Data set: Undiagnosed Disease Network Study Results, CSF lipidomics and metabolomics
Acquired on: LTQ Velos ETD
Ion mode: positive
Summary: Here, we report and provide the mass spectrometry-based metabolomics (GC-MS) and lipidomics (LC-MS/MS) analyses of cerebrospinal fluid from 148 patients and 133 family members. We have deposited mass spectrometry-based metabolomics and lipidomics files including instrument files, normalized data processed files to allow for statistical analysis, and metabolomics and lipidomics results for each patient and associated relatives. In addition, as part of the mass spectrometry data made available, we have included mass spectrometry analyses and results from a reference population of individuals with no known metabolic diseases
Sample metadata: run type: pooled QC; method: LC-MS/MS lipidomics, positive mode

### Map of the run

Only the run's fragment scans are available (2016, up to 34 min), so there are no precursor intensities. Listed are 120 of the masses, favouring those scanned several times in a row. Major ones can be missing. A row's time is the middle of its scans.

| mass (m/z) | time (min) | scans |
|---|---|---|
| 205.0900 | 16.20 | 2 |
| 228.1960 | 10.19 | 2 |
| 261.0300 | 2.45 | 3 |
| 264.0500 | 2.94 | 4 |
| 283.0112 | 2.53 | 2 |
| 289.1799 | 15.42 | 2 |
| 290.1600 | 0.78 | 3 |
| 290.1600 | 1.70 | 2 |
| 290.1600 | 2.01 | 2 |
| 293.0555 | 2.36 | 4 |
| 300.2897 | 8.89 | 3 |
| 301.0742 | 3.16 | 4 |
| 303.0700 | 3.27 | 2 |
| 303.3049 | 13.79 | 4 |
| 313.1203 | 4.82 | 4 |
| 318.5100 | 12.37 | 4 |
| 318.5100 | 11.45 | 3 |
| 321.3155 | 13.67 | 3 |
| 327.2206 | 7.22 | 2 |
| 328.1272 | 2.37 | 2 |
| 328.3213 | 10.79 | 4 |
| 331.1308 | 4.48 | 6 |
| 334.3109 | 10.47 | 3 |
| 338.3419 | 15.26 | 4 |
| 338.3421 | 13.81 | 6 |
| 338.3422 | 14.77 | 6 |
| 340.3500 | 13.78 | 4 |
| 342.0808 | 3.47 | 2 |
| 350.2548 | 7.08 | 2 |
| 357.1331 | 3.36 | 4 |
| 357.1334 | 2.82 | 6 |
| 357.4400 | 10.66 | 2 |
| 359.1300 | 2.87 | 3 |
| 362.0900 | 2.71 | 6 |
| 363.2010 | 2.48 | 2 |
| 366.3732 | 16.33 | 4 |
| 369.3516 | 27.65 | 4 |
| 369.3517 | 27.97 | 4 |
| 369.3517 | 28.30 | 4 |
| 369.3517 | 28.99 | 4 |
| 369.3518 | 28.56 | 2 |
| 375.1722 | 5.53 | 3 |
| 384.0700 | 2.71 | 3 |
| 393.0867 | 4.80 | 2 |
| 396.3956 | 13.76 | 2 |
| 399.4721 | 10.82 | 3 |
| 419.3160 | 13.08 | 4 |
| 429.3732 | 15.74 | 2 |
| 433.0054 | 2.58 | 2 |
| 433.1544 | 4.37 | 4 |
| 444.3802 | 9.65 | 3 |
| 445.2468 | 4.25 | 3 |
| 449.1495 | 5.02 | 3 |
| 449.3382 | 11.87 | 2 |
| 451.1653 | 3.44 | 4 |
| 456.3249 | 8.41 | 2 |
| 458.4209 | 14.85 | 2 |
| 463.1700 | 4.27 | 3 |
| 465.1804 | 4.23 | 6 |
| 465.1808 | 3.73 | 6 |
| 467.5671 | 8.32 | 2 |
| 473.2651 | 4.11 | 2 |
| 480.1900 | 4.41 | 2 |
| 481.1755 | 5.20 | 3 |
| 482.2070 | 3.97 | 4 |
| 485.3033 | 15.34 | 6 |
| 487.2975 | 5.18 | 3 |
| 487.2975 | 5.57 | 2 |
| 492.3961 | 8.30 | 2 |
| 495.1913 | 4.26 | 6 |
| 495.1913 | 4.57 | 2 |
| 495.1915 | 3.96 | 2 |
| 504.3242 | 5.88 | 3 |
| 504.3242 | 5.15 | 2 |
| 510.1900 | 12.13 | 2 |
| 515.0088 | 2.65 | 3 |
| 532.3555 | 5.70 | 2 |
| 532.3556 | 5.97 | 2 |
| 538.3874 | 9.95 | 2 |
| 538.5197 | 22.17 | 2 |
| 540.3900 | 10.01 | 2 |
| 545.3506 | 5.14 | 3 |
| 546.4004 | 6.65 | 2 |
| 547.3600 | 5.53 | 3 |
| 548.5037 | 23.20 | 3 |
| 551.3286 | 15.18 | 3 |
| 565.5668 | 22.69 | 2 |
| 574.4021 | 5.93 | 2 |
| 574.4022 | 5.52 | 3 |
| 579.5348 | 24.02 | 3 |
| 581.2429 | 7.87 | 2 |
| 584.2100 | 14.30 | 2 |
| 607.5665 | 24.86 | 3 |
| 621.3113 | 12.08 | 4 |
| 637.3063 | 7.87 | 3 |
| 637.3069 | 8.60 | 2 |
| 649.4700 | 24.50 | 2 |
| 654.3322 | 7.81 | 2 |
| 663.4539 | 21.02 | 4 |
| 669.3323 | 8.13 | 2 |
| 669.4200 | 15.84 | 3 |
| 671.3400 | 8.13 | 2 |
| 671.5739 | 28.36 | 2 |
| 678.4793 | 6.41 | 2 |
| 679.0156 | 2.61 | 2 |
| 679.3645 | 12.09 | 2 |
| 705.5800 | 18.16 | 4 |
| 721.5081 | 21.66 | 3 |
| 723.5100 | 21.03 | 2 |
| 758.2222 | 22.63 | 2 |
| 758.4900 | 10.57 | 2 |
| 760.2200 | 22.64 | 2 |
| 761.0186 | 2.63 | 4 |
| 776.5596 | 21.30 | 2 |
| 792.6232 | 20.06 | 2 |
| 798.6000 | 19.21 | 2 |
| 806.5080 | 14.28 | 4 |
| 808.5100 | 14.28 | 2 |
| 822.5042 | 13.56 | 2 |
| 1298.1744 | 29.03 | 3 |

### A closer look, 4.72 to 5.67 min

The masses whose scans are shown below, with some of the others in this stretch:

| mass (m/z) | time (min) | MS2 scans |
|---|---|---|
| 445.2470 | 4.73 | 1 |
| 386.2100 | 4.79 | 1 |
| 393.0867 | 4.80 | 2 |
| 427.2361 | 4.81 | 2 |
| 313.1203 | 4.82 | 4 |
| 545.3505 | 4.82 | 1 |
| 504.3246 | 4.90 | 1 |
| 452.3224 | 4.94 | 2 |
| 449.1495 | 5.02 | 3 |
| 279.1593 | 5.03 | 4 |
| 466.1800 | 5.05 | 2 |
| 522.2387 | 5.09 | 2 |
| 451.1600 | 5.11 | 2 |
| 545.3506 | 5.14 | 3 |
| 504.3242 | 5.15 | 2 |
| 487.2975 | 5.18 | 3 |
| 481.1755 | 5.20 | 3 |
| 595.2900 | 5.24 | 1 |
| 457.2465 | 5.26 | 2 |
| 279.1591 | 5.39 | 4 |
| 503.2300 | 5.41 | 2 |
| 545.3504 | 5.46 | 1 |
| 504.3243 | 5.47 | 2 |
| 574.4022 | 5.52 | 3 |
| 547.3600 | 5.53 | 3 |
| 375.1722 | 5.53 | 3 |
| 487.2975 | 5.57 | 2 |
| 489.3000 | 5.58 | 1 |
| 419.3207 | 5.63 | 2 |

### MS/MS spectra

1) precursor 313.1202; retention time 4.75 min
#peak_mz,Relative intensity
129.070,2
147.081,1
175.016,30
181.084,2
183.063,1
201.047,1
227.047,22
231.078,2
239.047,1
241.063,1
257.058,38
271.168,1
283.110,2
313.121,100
Losses from the precursor: C4H8 to 257.058. Tentative formulas, best first: C15H22O5P+ 0.71; C20H18NaO2+ 0.13. If right, neutral C15H21O5P, [M+H]+. Under C15H22O5P+: peaks explained: 283.110 C14H20O4P+, 257.058 C11H14O5P+, 231.078 C10H16O4P+, 227.047 C10H12O4P+, 175.016 C6H8O4P+, 129.070 C10H9+. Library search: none.

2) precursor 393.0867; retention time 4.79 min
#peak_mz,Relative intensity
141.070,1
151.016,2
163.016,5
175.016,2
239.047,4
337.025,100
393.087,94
Losses from the precursor: C4H8 to 337.025. Tentative formulas, best first: C15H23O8P2+ 0.49; C20H19NaO5P+ 0.13. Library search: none.

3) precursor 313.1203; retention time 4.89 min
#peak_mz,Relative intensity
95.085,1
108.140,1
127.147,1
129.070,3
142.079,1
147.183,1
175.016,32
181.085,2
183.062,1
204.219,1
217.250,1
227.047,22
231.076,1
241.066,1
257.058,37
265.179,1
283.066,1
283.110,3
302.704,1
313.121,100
Losses from the precursor: C4H8 to 257.058. Tentative formulas, best first: C15H22O5P+ 0.57; C20H18NaO2+ 0.14. If right, neutral C15H21O5P, [M+H]+. Under C15H22O5P+: assigned product ions: 283.110 C14H20O4P+, 257.058 C11H14O5P+, 227.047 C10H12O4P+, 175.016 C6H8O4P+, 129.070 C10H9+. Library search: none.

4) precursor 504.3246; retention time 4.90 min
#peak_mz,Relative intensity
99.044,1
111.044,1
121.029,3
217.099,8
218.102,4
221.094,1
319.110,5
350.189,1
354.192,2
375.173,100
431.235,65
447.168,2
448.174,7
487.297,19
Tentative composition C29H47NO4P+. Estimated probability 0.59.
Ranked candidates for C29H43O4P [M+NH4]+:
  47% CC(C)(C)c1cc2c(c(C(C)(C)C)c1)OP(=O)(O)Oc1c(cc(C(C)(C)C)cc1C(C)(C)C)C2
  53% other
Fragment ions:
  m/z 217.099 C10H18O3P+
  m/z 319.110 C17H20O4P+ (loss of C12H27N)
  m/z 375.173 C21H28O4P+ (loss of C8H19N)
  m/z 431.235 C25H36O4P+ (loss of C4H11N)
  m/z 487.297 C29H44O4P+ (loss of NH3)

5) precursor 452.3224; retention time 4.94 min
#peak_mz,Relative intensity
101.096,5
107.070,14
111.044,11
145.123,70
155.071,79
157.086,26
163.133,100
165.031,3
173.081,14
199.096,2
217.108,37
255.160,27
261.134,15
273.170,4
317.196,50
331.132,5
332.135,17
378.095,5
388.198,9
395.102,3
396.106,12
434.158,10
Likely Bis[2-(2-butoxyethoxy)ethyl] hexandioate, CCCCOCCOCCOC(=O)CCCCC(=O)OCCOCCOCCCC (C22H42O8, [M+NH4]+). Estimated probability 0.72.
Ranked candidates for C22H42O8 [M+NH4]+:
  72% Bis[2-(2-butoxyethoxy)ethyl] hexandioate, CCCCOCCOCCOC(=O)CCCCC(=O)OCCOCCOCCCC
  7% bis[2-[2-(2-methylpropoxy)ethoxy]ethyl] hexanedioate, CC(C)COCCOCCOC(=O)CCCCC(=O)OCCOCCOCC(C)C
  3% bis[2-(2-butoxyethoxy)ethyl] 3-methylpentanedioate, CCCCOCCOCCOC(=O)CC(C)CC(=O)OCCOCCOCCCC
  18% other
Fragment ions:
  m/z 101.096 C6H13O+ (*CCOCCCC)
  m/z 107.070 C4H11O3+
  m/z 111.044 C6H7O2+
  m/z 145.123 C8H17O2+ (*CCOCCOCCCC)
  m/z 155.071 C8H11O3+
  m/z 157.086 C8H13O3+
  m/z 163.133 C8H19O3+ (*OCCOCCOCCCC)
  m/z 173.081 C8H13O4+
  m/z 217.108 C10H17O5+

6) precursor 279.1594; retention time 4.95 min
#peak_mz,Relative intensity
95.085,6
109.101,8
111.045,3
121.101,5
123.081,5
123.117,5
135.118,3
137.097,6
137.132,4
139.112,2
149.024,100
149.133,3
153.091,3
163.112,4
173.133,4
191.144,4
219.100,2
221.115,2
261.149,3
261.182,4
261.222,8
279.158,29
Ion C16H23O4+, likely [M+H]+ of C16H22O4; structure open. Estimated probability 0.95. Likely class: Benzene and substituted derivatives.
Ranked candidates for C16H22O4 [M+H]+:
  20% Dibutyl phthalate, CCCCOC(=O)c1ccccc1C(=O)OCCCC
  11% Diisobutyl phthalate, CC(C)COC(=O)c1ccccc1C(=O)OCC(C)C
  6% MEHP, CCCCC(CC)COC(=O)c1ccccc1C(=O)O
  4% Octyl hydrogen phthalate, CCCCCCCCOC(=O)c1ccccc1C(=O)O
  59% other
Fragment ions:
  m/z 95.085 C7H11+ (loss of C9H12O4)
  m/z 109.101 C8H13+ (loss of C8H10O4)
  m/z 121.101 C9H13+ (loss of C7H10O4)
  m/z 123.081 C8H11O+ (loss of C8H12O3)
  m/z 123.117 C9H15+ (loss of C7H8O4)
  m/z 137.097 C9H13O+ (loss of C7H10O3)
  m/z 137.132 C10H17+ (loss of C6H6O4)
  m/z 149.024 C8H5O3+ (loss of C8H18O)
  m/z 163.112 C11H15O+ (loss of C5H8O3)
  m/z 279.158 C16H23O4+ (precursor)

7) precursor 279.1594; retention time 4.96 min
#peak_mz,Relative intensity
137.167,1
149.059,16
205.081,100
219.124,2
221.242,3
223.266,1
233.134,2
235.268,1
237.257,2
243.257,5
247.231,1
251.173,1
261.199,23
Tentative composition C16H23O4+. A better scan would help confirm this. Much of the strong signal is not assigned to this ion.

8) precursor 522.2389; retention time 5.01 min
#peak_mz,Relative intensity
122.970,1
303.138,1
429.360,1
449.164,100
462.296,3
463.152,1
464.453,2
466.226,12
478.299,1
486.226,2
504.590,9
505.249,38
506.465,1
Tentative composition C32H32N3O4+. A better scan would help confirm this. Estimated probability 0.71.
Fragment ions:
  m/z 449.164 C29H23NO4+•
  m/z 466.226 C30H30N2O3+•

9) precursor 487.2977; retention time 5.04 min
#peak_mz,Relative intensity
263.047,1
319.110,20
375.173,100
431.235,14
Tentatively CC(C)(C)c1cc2c(c(C(C)(C)C)c1)OP(=O)(O)Oc1c(cc(C(C)(C)C)cc1C(C)(C)C)C2 (C29H43O4P, [M+H]+). Estimated probability 0.54. Likely class: Organic phosphoric acids and derivatives.
Ranked candidates for C29H43O4P [M+H]+:
  54% CC(C)(C)c1cc2c(c(C(C)(C)C)c1)OP(=O)(O)Oc1c(cc(C(C)(C)C)cc1C(C)(C)C)C2
  4% CC(C)(C)c1ccc2c(C(C)(C)C)c1Cc1c(C(C)(C)C)ccc(c1C(C)(C)C)OP(=O)(O)O2
  4% COP1(=O)Oc2c(cc(C(C)(C)C)cc2C(C)(C)C)-c2cc(C(C)(C)C)cc(C(C)(C)C)c2O1
  4% CC(C)(C)c1cc2c(c(C(C)(C)C)c1)Cc1c(cc(C(C)(C)C)cc1C(C)(C)C)OP(=O)(O)O2
  34% other
Fragment ions:
  m/z 319.110 C17H20O4P+ (loss of C12H24)
  m/z 375.173 C21H28O4P+ (loss of C8H16)
  m/z 431.235 C25H36O4P+ (loss of C4H8)

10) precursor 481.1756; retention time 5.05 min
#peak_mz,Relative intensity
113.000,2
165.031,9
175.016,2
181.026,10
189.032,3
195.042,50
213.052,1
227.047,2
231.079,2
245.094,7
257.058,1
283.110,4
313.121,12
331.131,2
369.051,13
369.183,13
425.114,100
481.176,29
Losses from the precursor: C4H8 to 425.114. Tentative formulas, best first: C20H35O9P2+ 0.42; C25H31NaO6P+ 0.19. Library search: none.

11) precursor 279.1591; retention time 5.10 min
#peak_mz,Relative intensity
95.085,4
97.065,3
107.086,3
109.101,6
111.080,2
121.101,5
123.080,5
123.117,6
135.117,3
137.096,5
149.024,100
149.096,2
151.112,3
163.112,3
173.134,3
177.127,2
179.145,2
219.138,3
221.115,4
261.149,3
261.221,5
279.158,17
Ion C16H23O4+, likely [M+H]+ of C16H22O4; structure open. Estimated probability 0.94. Likely class: Benzene and substituted derivatives.
Fragment ions:
  m/z 109.101 C8H13+ (loss of C8H10O4)
  m/z 121.101 C9H13+ (loss of C7H10O4)
  m/z 123.080 C8H11O+ (loss of C8H12O3)
  m/z 123.117 C9H15+ (loss of C7H8O4)
  m/z 137.096 C9H13O+ (loss of C7H10O3)
  m/z 149.024 C8H5O3+ (loss of C8H18O)
  m/z 279.158 C16H23O4+ (precursor)

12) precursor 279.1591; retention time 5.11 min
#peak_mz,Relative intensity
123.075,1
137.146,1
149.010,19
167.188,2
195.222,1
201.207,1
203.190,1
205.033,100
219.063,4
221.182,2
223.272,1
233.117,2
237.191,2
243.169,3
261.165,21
The ion is C16H23O4+. A better scan would help confirm this. Much of the strong signal is not assigned to this ion.

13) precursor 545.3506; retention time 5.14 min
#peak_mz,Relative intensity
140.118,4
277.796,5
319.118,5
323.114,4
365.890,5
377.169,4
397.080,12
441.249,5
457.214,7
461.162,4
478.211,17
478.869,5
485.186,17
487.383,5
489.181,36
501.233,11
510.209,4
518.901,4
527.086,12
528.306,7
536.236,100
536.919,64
Tentative composition C31H50N2O4P+. Another ion of the same compound would help confirm this. Much of the strong signal is not assigned to this ion.

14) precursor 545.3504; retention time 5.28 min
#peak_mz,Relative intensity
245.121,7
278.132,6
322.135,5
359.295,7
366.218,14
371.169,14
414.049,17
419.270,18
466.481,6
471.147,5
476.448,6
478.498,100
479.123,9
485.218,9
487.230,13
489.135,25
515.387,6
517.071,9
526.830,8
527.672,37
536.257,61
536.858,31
Tentative composition C31H50N2O4P+. Another ion of the same compound would help confirm this. Much of the strong signal is not assigned to this ion.

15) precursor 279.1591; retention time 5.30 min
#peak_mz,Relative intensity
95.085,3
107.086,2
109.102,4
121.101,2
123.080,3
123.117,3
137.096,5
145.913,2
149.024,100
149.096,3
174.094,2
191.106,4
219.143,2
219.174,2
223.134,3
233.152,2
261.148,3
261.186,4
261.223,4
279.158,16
Tentatively Dibutyl phthalate, CCCCOC(=O)c1ccccc1C(=O)OCCCC or a related isomer (C16H22O4, [M+H]+). Estimated probability 0.50. Likely class: Benzene and substituted derivatives.
Fragment ions:
  m/z 137.096 C9H13O+ (loss of C7H10O3)
  m/z 149.024 C8H5O3+ (loss of C8H18O)
  m/z 279.158 C16H23O4+ (precursor)

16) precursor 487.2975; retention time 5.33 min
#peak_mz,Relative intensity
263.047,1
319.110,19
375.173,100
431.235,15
Tentatively CC(C)(C)c1cc2c(c(C(C)(C)C)c1)OP(=O)(O)Oc1c(cc(C(C)(C)C)cc1C(C)(C)C)C2 (C29H43O4P, [M+H]+). Estimated probability 0.54. Likely class: Organic phosphoric acids and derivatives.
Ranked candidates for C29H43O4P [M+H]+:
  54% CC(C)(C)c1cc2c(c(C(C)(C)C)c1)OP(=O)(O)Oc1c(cc(C(C)(C)C)cc1C(C)(C)C)C2
  4% CC(C)(C)c1ccc2c(C(C)(C)C)c1Cc1c(C(C)(C)C)ccc(c1C(C)(C)C)OP(=O)(O)O2
  4% COP1(=O)Oc2c(cc(C(C)(C)C)cc2C(C)(C)C)-c2cc(C(C)(C)C)cc(C(C)(C)C)c2O1
  4% CC(C)(C)c1cc2c(c(C(C)(C)C)c1)Cc1c(cc(C(C)(C)C)cc1C(C)(C)C)OP(=O)(O)O2
  34% other
Fragment ions:
  m/z 319.110 C17H20O4P+ (loss of C12H24)
  m/z 375.173 C21H28O4P+ (loss of C8H16)
  m/z 431.235 C25H36O4P+ (loss of C4H8)

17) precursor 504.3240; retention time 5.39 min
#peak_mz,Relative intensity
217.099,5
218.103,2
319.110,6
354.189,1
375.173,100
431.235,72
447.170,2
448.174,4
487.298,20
Tentative composition C29H47NO4P+. Estimated probability 0.59.
Ranked candidates for C29H43O4P [M+NH4]+:
  47% CC(C)(C)c1cc2c(c(C(C)(C)C)c1)OP(=O)(O)Oc1c(cc(C(C)(C)C)cc1C(C)(C)C)C2
  53% other
Fragment ions:
  m/z 217.099 C10H18O3P+
  m/z 319.110 C17H20O4P+ (loss of C12H27N)
  m/z 375.173 C21H28O4P+ (loss of C8H19N)
  m/z 431.235 C25H36O4P+ (loss of C4H11N)
  m/z 487.298 C29H44O4P+ (loss of NH3)

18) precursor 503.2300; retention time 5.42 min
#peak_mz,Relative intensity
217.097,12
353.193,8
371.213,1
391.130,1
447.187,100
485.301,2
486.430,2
Tentative composition C25H35N4O5S+. A better scan would help confirm this.

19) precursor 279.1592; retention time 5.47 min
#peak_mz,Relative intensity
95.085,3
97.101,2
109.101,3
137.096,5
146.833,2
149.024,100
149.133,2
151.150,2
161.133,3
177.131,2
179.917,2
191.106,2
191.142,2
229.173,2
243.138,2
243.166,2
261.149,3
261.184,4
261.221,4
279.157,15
Tentatively Dibutyl phthalate, CCCCOC(=O)c1ccccc1C(=O)OCCCC or a related isomer (C16H22O4, [M+H]+). Estimated probability 0.50. Likely class: Benzene and substituted derivatives.
Fragment ions:
  m/z 137.096 C9H13O+ (loss of C7H10O3)
  m/z 149.024 C8H5O3+ (loss of C8H18O)
  m/z 279.157 C16H23O4+ (precursor)

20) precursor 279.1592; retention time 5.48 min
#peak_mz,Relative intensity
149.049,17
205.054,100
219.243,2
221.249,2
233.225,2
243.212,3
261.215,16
Tentative composition C16H23O4+. Much of the strong signal is not assigned to this ion.

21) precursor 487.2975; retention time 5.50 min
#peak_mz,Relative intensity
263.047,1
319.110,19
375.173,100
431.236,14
Tentatively CC(C)(C)c1cc2c(c(C(C)(C)C)c1)OP(=O)(O)Oc1c(cc(C(C)(C)C)cc1C(C)(C)C)C2 (C29H43O4P, [M+H]+). Estimated probability 0.54. Likely class: Organic phosphoric acids and derivatives.
Ranked candidates for C29H43O4P [M+H]+:
  54% CC(C)(C)c1cc2c(c(C(C)(C)C)c1)OP(=O)(O)Oc1c(cc(C(C)(C)C)cc1C(C)(C)C)C2
  4% CC(C)(C)c1ccc2c(C(C)(C)C)c1Cc1c(C(C)(C)C)ccc(c1C(C)(C)C)OP(=O)(O)O2
  4% COP1(=O)Oc2c(cc(C(C)(C)C)cc2C(C)(C)C)-c2cc(C(C)(C)C)cc(C(C)(C)C)c2O1
  4% CC(C)(C)c1cc2c(c(C(C)(C)C)c1)Cc1c(cc(C(C)(C)C)cc1C(C)(C)C)OP(=O)(O)O2
  34% other
Fragment ions:
  m/z 319.110 C17H20O4P+ (loss of C12H24)
  m/z 375.173 C21H28O4P+ (loss of C8H16)
  m/z 431.236 C25H36O4P+ (loss of C4H8)

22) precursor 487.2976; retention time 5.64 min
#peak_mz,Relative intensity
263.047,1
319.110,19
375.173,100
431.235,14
Tentatively CC(C)(C)c1cc2c(c(C(C)(C)C)c1)OP(=O)(O)Oc1c(cc(C(C)(C)C)cc1C(C)(C)C)C2 (C29H43O4P, [M+H]+). Estimated probability 0.54. Likely class: Organic phosphoric acids and derivatives.
Ranked candidates for C29H43O4P [M+H]+:
  54% CC(C)(C)c1cc2c(c(C(C)(C)C)c1)OP(=O)(O)Oc1c(cc(C(C)(C)C)cc1C(C)(C)C)C2
  4% CC(C)(C)c1ccc2c(C(C)(C)C)c1Cc1c(C(C)(C)C)ccc(c1C(C)(C)C)OP(=O)(O)O2
  4% COP1(=O)Oc2c(cc(C(C)(C)C)cc2C(C)(C)C)-c2cc(C(C)(C)C)cc(C(C)(C)C)c2O1
  4% CC(C)(C)c1cc2c(c(C(C)(C)C)c1)Cc1c(cc(C(C)(C)C)cc1C(C)(C)C)OP(=O)(O)O2
  34% other
Fragment ions:
  m/z 319.110 C17H20O4P+ (loss of C12H24)
  m/z 375.173 C21H28O4P+ (loss of C8H16)
  m/z 431.235 C25H36O4P+ (loss of C4H8)

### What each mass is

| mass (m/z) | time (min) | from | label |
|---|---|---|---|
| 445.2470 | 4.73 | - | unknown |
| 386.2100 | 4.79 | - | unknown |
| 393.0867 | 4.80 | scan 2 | unknown |
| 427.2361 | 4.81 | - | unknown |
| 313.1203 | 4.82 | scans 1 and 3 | unknown |
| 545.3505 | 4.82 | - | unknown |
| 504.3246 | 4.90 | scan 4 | tentatively C29H47NO4P+ |
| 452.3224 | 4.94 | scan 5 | likely Bis[2-(2-butoxyethoxy)ethyl] hexandioate, C22H42O8 [M+NH4]+, usually a lab contaminant |
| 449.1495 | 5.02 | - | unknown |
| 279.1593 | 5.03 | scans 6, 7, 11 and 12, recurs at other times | probably C16H22O4 [M+H]+ (perhaps background, or a peak's tail) |
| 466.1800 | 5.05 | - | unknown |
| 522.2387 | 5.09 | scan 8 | tentatively C32H32N3O4+ |
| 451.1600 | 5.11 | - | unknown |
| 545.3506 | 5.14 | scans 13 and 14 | tentatively C31H50N2O4P+ (the spectrum may be mixed) |
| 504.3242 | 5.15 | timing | probably [M+NH4]+ of the molecule that gives 487.2975 (C29H43O4P), usually a lab contaminant |
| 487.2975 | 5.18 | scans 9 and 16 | tentatively CC(C)(C)c1cc2c(c(C(C)(C)C)c1)OP(=O)(O)Oc1c(cc(C(C)(C)C)cc1C(C)(C)C)C2, C29H43O4P [M+H]+, usually a lab contaminant |
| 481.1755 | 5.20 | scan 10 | unknown |
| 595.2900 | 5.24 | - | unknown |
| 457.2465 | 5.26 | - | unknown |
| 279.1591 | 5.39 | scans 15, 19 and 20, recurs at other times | tentatively Dibutyl phthalate or an isomer, C16H22O4 [M+H]+, usually a lab contaminant (perhaps background, or a peak's tail) |
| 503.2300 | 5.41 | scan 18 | tentatively C25H35N4O5S+ |
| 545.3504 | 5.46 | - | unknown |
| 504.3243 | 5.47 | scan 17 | tentatively C29H47NO4P+ |
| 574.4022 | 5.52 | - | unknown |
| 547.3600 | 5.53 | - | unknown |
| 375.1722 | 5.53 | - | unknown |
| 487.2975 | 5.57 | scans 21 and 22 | tentatively CC(C)(C)c1cc2c(c(C(C)(C)C)c1)OP(=O)(O)Oc1c(cc(C(C)(C)C)cc1C(C)(C)C)C2, C29H43O4P [M+H]+, usually a lab contaminant |
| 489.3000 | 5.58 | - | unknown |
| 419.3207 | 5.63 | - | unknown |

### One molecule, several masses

- At 5.18 min, 2 masses probably come from one molecule, tentatively CC(C)(C)c1cc2c(c(C(C)(C)C)c1)OP(=O)(O)Oc1c(cc(C(C)(C)C)cc1C(C)(C)C)C2 (C29H43O4P), usually a lab contaminant: 487.2975 [M+H]+ and 504.3242 [M+NH4]+.